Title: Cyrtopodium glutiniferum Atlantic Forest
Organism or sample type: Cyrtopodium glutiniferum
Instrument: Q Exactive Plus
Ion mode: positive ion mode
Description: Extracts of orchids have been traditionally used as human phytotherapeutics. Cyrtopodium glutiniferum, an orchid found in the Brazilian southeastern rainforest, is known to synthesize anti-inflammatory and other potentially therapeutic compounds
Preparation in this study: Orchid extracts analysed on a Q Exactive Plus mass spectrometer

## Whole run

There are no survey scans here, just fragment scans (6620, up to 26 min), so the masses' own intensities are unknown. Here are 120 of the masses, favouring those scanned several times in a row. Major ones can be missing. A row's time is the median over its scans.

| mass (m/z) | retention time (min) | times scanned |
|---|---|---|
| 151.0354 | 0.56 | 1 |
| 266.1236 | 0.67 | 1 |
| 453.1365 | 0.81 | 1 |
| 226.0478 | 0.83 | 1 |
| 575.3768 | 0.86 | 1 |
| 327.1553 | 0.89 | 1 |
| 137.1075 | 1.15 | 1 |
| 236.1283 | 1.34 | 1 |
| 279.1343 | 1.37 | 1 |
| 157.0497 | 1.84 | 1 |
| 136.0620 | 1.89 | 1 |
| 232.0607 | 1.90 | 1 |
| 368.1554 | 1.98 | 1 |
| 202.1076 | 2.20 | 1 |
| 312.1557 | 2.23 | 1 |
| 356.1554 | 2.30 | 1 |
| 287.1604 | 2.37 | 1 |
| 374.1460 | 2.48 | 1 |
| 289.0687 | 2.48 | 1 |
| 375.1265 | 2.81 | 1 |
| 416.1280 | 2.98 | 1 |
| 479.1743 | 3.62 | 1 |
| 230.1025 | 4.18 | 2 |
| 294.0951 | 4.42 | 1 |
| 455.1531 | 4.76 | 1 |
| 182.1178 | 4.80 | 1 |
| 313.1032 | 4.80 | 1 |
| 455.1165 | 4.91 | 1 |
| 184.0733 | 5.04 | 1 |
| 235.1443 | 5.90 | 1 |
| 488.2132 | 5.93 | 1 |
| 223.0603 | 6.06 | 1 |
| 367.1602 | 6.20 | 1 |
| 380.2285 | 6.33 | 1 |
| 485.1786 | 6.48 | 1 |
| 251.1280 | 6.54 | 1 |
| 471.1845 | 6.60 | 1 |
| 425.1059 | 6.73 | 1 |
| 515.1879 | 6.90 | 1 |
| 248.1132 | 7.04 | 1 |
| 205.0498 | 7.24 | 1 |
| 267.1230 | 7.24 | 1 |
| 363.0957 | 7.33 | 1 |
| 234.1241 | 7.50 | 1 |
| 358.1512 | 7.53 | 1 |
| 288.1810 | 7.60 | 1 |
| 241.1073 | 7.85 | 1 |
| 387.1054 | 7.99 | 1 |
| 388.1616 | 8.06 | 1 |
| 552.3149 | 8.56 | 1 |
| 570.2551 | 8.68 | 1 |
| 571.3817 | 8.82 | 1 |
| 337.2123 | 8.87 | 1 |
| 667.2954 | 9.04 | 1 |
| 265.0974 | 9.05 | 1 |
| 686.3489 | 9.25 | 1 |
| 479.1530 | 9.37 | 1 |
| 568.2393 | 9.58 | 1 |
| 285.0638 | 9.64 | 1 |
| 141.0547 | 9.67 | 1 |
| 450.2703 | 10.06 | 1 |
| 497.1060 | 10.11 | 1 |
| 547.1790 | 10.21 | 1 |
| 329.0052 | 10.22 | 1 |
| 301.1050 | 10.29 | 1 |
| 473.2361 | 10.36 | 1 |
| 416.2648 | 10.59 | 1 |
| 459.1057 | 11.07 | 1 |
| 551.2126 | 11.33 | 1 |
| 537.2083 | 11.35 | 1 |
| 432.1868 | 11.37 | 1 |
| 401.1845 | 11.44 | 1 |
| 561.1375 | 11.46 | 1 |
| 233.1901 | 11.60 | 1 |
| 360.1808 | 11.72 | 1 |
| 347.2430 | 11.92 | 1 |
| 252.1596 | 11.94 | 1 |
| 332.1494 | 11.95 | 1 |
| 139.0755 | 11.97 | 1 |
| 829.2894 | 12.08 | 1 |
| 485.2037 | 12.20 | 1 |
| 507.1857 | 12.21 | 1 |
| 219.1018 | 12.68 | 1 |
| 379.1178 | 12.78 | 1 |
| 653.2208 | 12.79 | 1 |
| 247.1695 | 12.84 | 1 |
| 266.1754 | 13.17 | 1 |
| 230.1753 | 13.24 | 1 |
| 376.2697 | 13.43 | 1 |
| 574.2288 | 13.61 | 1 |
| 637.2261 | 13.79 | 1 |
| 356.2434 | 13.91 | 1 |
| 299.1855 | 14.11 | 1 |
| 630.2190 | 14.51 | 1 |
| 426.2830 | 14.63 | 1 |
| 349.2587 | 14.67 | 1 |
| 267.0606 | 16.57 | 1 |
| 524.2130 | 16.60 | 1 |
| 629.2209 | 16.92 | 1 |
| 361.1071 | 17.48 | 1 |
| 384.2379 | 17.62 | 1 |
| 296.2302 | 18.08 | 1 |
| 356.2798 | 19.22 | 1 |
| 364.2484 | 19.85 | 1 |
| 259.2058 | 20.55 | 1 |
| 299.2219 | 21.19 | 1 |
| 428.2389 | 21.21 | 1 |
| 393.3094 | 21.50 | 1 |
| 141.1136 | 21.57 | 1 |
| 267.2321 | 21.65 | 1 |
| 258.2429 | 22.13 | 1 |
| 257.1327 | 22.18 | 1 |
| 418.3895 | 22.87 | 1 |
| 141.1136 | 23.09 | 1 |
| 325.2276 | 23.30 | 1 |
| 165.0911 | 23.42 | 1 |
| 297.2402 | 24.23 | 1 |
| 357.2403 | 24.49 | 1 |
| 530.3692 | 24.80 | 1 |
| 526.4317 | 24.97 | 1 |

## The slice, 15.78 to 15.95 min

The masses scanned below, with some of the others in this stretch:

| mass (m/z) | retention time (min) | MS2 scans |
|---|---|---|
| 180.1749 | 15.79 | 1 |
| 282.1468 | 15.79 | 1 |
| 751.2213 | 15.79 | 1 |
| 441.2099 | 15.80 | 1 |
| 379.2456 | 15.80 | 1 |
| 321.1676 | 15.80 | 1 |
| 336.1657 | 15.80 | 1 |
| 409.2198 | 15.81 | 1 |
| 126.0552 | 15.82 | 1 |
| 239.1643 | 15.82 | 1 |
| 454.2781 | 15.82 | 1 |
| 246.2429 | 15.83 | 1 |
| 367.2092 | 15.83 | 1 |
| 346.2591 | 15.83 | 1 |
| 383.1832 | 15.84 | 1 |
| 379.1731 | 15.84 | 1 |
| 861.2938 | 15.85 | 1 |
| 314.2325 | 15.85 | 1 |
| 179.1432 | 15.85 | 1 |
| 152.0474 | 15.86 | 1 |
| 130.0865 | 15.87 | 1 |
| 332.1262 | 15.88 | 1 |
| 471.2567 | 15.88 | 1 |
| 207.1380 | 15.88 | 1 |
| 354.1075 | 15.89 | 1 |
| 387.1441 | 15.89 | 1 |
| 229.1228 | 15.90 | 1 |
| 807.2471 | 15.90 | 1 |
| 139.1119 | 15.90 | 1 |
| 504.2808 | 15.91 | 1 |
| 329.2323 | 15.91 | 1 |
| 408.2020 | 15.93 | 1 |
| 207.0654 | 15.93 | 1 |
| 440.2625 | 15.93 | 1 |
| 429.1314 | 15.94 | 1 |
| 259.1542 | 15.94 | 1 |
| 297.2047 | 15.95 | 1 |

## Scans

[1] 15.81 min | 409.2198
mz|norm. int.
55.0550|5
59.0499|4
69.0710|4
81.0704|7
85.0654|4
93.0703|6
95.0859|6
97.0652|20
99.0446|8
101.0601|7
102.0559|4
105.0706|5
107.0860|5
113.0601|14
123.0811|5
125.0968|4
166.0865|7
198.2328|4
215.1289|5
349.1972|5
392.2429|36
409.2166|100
Small ions: 125.0968 C8H13O+, 123.0811 C8H11O+, 113.0601 C6H9O2+, 107.0860 C8H11+, 105.0706 C8H9+, 101.0601 C5H9O2+, 99.0446 C5H7O2+, 97.0652 C6H9O+, 95.0859 C7H11+, 93.0703 C7H9+, 85.0654 C5H9O+, 81.0704 C6H9+. No confident formula. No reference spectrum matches.

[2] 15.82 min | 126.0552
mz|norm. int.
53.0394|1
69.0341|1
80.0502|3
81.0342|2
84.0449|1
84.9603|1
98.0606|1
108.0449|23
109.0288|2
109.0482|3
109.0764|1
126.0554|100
The ion is C6H8NO2+.
Assigned peaks: 80.0502 C5H6N+ loss of CH2O2 | 81.0342 C5H5O+ loss of CH3NO | 108.0449 C6H6NO+ loss of H2O | 109.0288 C6H5O2+ loss of NH3 | 126.0554 precursor

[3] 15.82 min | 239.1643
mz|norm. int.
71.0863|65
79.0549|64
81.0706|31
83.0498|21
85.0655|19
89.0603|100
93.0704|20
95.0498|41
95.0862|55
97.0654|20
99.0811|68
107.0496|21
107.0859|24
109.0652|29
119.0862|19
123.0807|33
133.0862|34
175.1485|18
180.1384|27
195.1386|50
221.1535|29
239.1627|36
Likely the lipid FA 14:3;O (C14H22O3, [M+H]+).
Assigned peaks: 71.0863 C5H11+ loss of C9H12O3 | 79.0549 C6H7+ loss of C8H16O3 | 81.0706 C6H9+ loss of C8H14O3 | 83.0498 C5H7O+ loss of C9H16O2 | 85.0655 C5H9O+ loss of C9H14O2 | 93.0704 C7H9+ loss of C7H14O3 | 95.0498 C6H7O+ loss of C8H16O2 | 95.0862 C7H11+ loss of C7H12O3 | 97.0654 C6H9O+ loss of C8H14O2 | 99.0811 C6H11O+ loss of C8H12O2 | 107.0496 C7H7O+ loss of C7H16O2 | 107.0859 C8H11+ loss of C6H12O3 | 109.0652 C7H9O+ loss of C7H14O2 | 119.0862 C9H11+ loss of C5H12O3 | 123.0807 C8H11O+ loss of C6H12O2 | 175.1485 C13H19+ loss of CH2O2 + H2O | 195.1386 C12H19O2+ loss of C2H4O | 239.1627 precursor

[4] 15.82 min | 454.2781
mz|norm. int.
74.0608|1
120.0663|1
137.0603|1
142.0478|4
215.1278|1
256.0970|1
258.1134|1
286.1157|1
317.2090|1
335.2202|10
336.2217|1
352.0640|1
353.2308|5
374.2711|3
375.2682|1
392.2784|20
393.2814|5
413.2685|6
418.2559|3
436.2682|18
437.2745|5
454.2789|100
C22H41NNaO7+; most likely C22H41NO7 as [M+Na]+. No structure assigned.
Assigned peaks: 74.0608 C3H8NO+ | 120.0663 C4H10NO3+ | 137.0603 C8H9O2+ | 142.0478 C4H9NNaO3+ | 215.1278 C11H19O4+ | 335.2202 C18H32NaO4+ loss of C4H9NO3 | 353.2308 C18H34NaO5+ loss of C4H7NO2 | 392.2784 C21H39NNaO4+ loss of CH2O3 | 436.2682 C22H39NNaO6+ loss of H2O | 454.2789 precursor

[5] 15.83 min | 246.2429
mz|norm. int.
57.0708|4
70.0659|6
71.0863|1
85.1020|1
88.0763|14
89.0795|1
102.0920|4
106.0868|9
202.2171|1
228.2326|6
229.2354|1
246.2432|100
The ion is C14H32NO2+.
Assigned peaks: 57.0708 C4H9+ loss of C10H23NO2 | 71.0863 C5H11+ loss of C9H21NO2 | 85.1020 C6H13+ loss of C8H19NO2 | 202.2171 C12H28NO+ loss of C2H4O | 228.2326 C14H30NO+ loss of H2O | 246.2432 precursor

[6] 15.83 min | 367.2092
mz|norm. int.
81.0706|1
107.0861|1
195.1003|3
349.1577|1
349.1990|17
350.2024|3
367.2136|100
Neutral losses: H2O to 349.1990. Ranked ion formulas (unconfirmed): C18H32NaO6+, score 0.31; C24H31OS+, score 0.15. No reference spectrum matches.

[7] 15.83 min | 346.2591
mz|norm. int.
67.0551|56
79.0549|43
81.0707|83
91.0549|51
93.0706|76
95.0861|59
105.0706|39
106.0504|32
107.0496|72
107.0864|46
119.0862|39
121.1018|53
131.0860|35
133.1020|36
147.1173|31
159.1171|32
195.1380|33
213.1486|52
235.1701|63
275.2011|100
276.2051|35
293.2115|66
The ion is C18H36NO5+.
Assigned peaks: 67.0551 C5H7+ | 79.0549 C6H7+ | 81.0707 C6H9+ | 91.0549 C7H7+ | 93.0706 C7H9+ | 95.0861 C7H11+ | 105.0706 C8H9+ | 107.0496 C7H7O+ | 107.0864 C8H11+ | 119.0862 C9H11+ | 121.1018 C9H13+ | 131.0860 C10H11+ | 133.1020 C10H13+ | 147.1173 C11H15+ | 159.1171 C12H15+ | 213.1486 C12H21O3+ loss of C6H15NO2 | 235.1701 C15H23O2+ | 275.2011 C18H27O2+ | 293.2115 C18H29O3+ loss of 2 H2O + NH3

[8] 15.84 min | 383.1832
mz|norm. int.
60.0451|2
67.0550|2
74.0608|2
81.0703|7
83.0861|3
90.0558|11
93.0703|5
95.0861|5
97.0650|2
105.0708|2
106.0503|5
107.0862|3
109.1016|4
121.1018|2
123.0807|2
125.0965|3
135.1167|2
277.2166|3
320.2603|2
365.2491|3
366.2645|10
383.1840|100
Small ions: 125.0965 C8H13O+, 123.0807 C8H11O+, 121.1018 C9H13+, 109.1016 C8H13+, 107.0862 C8H11+, 106.0503 C3H8NO3+, 97.0650 C6H9O+, 95.0861 C7H11+, 93.0703 C7H9+, 90.0558 C3H8NO2+, 83.0861 C6H11+, 81.0703 C6H9+, 74.0608 C3H8NO+, 67.0550 C5H7+, 60.0451 C2H6NO+. No confident formula. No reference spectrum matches.

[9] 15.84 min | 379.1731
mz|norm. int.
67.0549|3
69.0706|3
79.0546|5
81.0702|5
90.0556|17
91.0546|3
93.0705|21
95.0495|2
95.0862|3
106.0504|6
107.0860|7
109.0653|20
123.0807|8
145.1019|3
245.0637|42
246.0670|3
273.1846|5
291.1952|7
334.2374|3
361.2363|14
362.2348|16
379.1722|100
C18H28NaO7+; most likely C18H28O7 as [M+Na]+. No structure assigned.
Assigned peaks: 67.0549 C5H7+ | 69.0706 C5H9+ | 79.0546 C6H7+ | 81.0702 C6H9+ | 91.0546 C7H7+ | 93.0705 C7H9+ | 95.0495 C6H7O+ | 95.0862 C7H11+ | 107.0860 C8H11+ | 109.0653 C7H9O+ | 123.0807 C8H11O+ | 145.1019 C11H13+ | 245.0637 C8H14NaO7+ loss of C10H14 | 273.1846 C16H26NaO2+ loss of C2H2O5 | 291.1952 C16H28NaO3+ loss of C2O4 | 379.1722 precursor

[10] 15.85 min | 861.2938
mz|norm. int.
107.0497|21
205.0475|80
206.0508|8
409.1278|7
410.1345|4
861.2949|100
Best ion formula, uncertain: C43H50NaO17+.
Assigned peaks: 107.0497 C7H7O+ | 205.0475 C9H10NaO4+ | 409.1278 C21H22NaO7+ | 861.2949 precursor
Chance of each structure for C43H50O17 [M+Na]+: COc1cc(C(O)C(CO)Oc2c(OC)cc(C(O)C(CO)Oc3c(OC)cc(C4Oc5c(OC)cc(C=CC=O)cc5C4CO)cc3OC)cc2OC)cc(OC)c1O (in silico): 13% | other: 87%

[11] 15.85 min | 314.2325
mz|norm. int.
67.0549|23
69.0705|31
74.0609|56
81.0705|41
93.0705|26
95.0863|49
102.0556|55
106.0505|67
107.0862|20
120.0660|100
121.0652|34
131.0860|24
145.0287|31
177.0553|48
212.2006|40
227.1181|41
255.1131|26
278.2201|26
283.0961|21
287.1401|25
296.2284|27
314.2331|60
The ion is C17H32NO4+.
Assigned peaks: 67.0549 C5H7+ | 69.0705 C5H9+ | 74.0609 C3H8NO+ | 81.0705 C6H9+ | 93.0705 C7H9+ | 95.0863 C7H11+ | 102.0556 C4H8NO2+ | 106.0505 C3H8NO3+ | 107.0862 C8H11+ | 120.0660 C4H10NO3+ loss of C13H22O | 121.0652 C8H9O+ | 131.0860 C10H11+ | 314.2331 precursor

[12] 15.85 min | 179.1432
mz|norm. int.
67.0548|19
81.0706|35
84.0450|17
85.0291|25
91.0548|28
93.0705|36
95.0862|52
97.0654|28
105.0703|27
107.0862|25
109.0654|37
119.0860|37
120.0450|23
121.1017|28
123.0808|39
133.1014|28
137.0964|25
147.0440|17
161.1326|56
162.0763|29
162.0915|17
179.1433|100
Neutral losses: H2O to 161.1326, C3H6 to 137.0964, C2H6O to 133.1014, C4H8 to 123.0808. Small ions: 137.0964 C9H13O+, 133.1014 C10H13+, 123.0808 C8H11O+, 121.1017 C9H13+, 119.0860 C9H11+, 109.0654 C7H9O+, 107.0862 C8H11+, 105.0703 C8H9+, 97.0654 C6H9O+, 95.0862 C7H11+, 93.0705 C7H9+, 91.0548 C7H7+, 81.0706 C6H9+, 67.0548 C5H7+. Commonly read as 91.0548 (benzyl or tropylium), though other structures fit. No confident formula. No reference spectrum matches.

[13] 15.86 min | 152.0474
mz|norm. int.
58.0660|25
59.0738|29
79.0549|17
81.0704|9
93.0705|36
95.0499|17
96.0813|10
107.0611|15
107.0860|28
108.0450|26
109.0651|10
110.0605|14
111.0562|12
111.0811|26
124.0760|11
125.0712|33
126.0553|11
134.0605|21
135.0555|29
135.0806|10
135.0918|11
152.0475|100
Small ions: 108.0450 C6H6NO+, 95.0499 C6H7O+, 79.0549 C6H7+. No confident formula. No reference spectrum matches.

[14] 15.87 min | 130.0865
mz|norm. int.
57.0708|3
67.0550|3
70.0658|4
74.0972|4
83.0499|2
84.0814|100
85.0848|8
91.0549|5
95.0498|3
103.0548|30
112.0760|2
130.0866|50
C6H12NO2+; most likely C6H11NO2 as [M+H]+. No structure assigned.
Assigned peaks: 70.0658 C4H8N+ loss of C2H4O2 | 74.0972 C4H12N+ loss of C2O2 | 84.0814 C5H10N+ loss of CH2O2 | 130.0866 precursor

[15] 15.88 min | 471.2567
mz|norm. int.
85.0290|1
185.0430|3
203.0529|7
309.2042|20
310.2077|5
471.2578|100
C22H40NaO9+; most likely C22H40O9 as [M+Na]+. No structure assigned.
Assigned peaks: 185.0430 C6H10NaO5+ | 203.0529 C6H12NaO6+ | 309.2042 C16H30NaO4+ loss of C6H10O5 | 471.2578 precursor

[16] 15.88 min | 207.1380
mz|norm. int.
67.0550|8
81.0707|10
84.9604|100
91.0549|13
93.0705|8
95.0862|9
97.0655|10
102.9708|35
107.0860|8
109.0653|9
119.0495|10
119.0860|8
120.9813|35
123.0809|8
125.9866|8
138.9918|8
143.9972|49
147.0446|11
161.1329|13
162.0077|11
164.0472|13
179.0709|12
The ion is C13H19O2+. Some main peaks are unassigned, so the spectrum may be mixed.

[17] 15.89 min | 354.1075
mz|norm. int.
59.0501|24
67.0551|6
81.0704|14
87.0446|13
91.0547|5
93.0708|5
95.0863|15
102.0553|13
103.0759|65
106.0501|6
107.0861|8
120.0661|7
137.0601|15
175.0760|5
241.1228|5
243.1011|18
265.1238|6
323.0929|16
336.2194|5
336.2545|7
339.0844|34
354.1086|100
Small ions: 120.0661 C4H10NO3+, 107.0861 C8H11+, 106.0501 C3H8NO3+, 103.0759 C5H11O2+, 102.0553 C4H8NO2+, 95.0863 C7H11+, 91.0547 C7H7+, 87.0446 C4H7O2+, 81.0704 C6H9+. No confident formula. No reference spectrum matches.

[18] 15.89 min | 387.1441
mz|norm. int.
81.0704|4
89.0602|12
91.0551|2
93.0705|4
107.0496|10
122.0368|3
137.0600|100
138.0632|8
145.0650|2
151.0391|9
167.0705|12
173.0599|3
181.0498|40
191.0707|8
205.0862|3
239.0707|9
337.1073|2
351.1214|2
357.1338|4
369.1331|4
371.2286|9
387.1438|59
The ion is C21H23O7+.
Assigned peaks: 89.0602 C4H9O2+ | 107.0496 C7H7O+ | 137.0600 C8H9O2+ | 151.0391 C8H7O3+ | 167.0705 C9H11O3+ | 181.0498 C9H9O4+ | 191.0707 C11H11O3+ loss of C10H12O4 | 239.0707 C15H11O3+ loss of C6H12O4 | 357.1338 C20H21O6+ loss of CH2O | 387.1438 precursor

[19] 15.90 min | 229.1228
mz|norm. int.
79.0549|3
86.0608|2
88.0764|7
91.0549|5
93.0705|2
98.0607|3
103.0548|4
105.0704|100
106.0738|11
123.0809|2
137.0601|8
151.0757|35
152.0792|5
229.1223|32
C15H17O2+; most likely C15H16O2 as [M+H]+. No structure assigned. Class: Stilbenes.
Assigned peaks: 91.0549 C7H7+ loss of C8H10O2 | 105.0704 C8H9+ loss of C7H8O2 | 137.0601 C8H9O2+ loss of C7H8 | 151.0757 C9H11O2+ loss of C6H6 | 229.1223 precursor
Chance of each structure for C15H16O2 [M+H]+: COc1cc(O)cc(CCc2ccccc2)c1: 29% | other: 71%

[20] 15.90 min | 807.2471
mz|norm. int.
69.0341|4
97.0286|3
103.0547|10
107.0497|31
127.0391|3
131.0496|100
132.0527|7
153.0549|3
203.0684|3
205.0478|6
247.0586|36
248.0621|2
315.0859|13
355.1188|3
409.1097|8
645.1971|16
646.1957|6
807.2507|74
Best ion formula, uncertain: C39H44NaO17+.
Assigned peaks: 103.0547 C8H7+ | 107.0497 C7H7O+ | 131.0496 C9H7O+ | 205.0478 C9H10NaO4+ | 247.0586 C11H12NaO5+ | 315.0859 C15H16NaO6+ | 409.1097 C26H17O5+ | 645.1971 C33H34NaO12+ loss of C6H10O5 | 807.2507 precursor

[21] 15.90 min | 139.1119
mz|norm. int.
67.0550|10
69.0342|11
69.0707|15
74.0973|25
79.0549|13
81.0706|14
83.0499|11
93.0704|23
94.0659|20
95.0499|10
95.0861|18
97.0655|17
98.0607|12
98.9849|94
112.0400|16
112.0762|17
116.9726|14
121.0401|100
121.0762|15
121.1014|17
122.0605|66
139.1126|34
C9H15O+; most likely C9H14O as [M+H]+. No structure assigned. Some main peaks are unassigned, so the spectrum may be mixed.

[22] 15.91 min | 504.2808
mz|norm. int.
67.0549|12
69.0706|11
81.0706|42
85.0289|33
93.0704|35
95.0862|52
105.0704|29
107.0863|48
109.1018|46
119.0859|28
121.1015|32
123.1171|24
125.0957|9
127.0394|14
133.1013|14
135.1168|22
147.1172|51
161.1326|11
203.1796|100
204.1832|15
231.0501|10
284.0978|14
C24H42NO10+; most likely C24H38O10 as [M+NH4]+. No structure assigned.
Assigned peaks: 67.0549 C5H7+ | 69.0706 C5H9+ | 81.0706 C6H9+ | 85.0289 C4H5O2+ | 93.0704 C7H9+ | 95.0862 C7H11+ | 105.0704 C8H9+ | 107.0863 C8H11+ | 109.1018 C8H13+ | 119.0859 C9H11+ | 121.1015 C9H13+ | 123.1171 C9H15+ | 125.0957 C8H13O+ | 127.0394 C6H7O3+ | 133.1013 C10H13+ | 135.1168 C10H15+ | 147.1172 C11H15+ | 161.1326 C12H17+ | 203.1796 C15H23+ | 231.0501 C9H11O7+ | 284.0978 C9H18NO9+

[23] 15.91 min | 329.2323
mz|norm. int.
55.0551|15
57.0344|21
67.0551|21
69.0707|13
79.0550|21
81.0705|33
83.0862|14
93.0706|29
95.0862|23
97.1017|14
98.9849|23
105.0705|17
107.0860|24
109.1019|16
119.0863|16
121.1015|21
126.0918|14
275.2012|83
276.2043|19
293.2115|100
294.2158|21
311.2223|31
C18H33O5+; most likely C18H32O5 as [M+H]+. No structure assigned.
Assigned peaks: 55.0551 C4H7+ | 57.0344 C3H5O+ | 67.0551 C5H7+ | 69.0707 C5H9+ | 79.0550 C6H7+ | 81.0705 C6H9+ | 83.0862 C6H11+ | 93.0706 C7H9+ | 95.0862 C7H11+ | 97.1017 C7H13+ | 105.0705 C8H9+ | 107.0860 C8H11+ | 109.1019 C8H13+ | 119.0863 C9H11+ | 121.1015 C9H13+ | 275.2012 C18H27O2+ loss of 3 H2O | 293.2115 C18H29O3+ loss of 2 H2O | 311.2223 C18H31O4+ loss of H2O

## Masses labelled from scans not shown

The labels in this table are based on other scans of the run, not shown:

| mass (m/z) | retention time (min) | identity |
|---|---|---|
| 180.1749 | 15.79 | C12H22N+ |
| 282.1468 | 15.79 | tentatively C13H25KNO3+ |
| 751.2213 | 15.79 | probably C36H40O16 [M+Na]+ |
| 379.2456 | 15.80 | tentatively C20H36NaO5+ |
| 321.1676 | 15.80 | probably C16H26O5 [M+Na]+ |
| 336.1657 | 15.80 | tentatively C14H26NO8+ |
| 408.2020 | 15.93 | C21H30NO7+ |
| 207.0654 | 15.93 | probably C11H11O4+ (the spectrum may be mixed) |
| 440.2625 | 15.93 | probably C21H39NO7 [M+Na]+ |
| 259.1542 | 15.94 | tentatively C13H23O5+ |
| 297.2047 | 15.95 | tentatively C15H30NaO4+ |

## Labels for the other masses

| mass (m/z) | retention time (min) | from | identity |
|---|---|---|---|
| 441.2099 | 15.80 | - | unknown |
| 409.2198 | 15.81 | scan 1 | unknown |
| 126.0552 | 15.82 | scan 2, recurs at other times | C6H8NO2+ (perhaps background, or a peak's tail) |
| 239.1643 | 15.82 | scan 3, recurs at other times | likely FA 14:3;O, C14H22O3 [M+H]+ (perhaps background, or a peak's tail) |
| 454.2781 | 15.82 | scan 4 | probably C22H41NO7 [M+Na]+ |
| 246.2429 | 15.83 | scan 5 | C14H32NO2+ |
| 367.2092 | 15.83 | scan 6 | unknown |
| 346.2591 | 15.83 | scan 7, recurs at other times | C18H36NO5+ (perhaps background, or a peak's tail) |
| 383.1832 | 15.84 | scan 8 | unknown |
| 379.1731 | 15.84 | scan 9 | probably C18H28O7 [M+Na]+ |
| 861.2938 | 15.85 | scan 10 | tentatively C43H50NaO17+ |
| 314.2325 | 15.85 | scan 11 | C17H32NO4+ |
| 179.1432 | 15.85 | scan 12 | unknown |
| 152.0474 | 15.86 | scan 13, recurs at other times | unknown (perhaps background, or a peak's tail) |
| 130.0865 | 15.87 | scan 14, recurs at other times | probably C6H11NO2 [M+H]+ (perhaps background, or a peak's tail) |
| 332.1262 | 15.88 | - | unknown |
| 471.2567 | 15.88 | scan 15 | probably C22H40O9 [M+Na]+ |
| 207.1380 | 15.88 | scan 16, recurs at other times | probably C13H19O2+ (the spectrum may be mixed) (perhaps background, or a peak's tail) |
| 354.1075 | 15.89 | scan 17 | unknown |
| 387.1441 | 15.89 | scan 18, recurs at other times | C21H23O7+ (perhaps background, or a peak's tail) |
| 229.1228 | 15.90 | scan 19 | probably C15H16O2 [M+H]+ |
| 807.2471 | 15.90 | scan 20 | tentatively C39H44NaO17+ |
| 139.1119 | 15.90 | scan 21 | probably C9H14O [M+H]+ (the spectrum may be mixed) |
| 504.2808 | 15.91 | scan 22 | probably C24H38O10 [M+NH4]+ |
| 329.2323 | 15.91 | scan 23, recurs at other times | probably C18H32O5 [M+H]+ (perhaps background, or a peak's tail) |
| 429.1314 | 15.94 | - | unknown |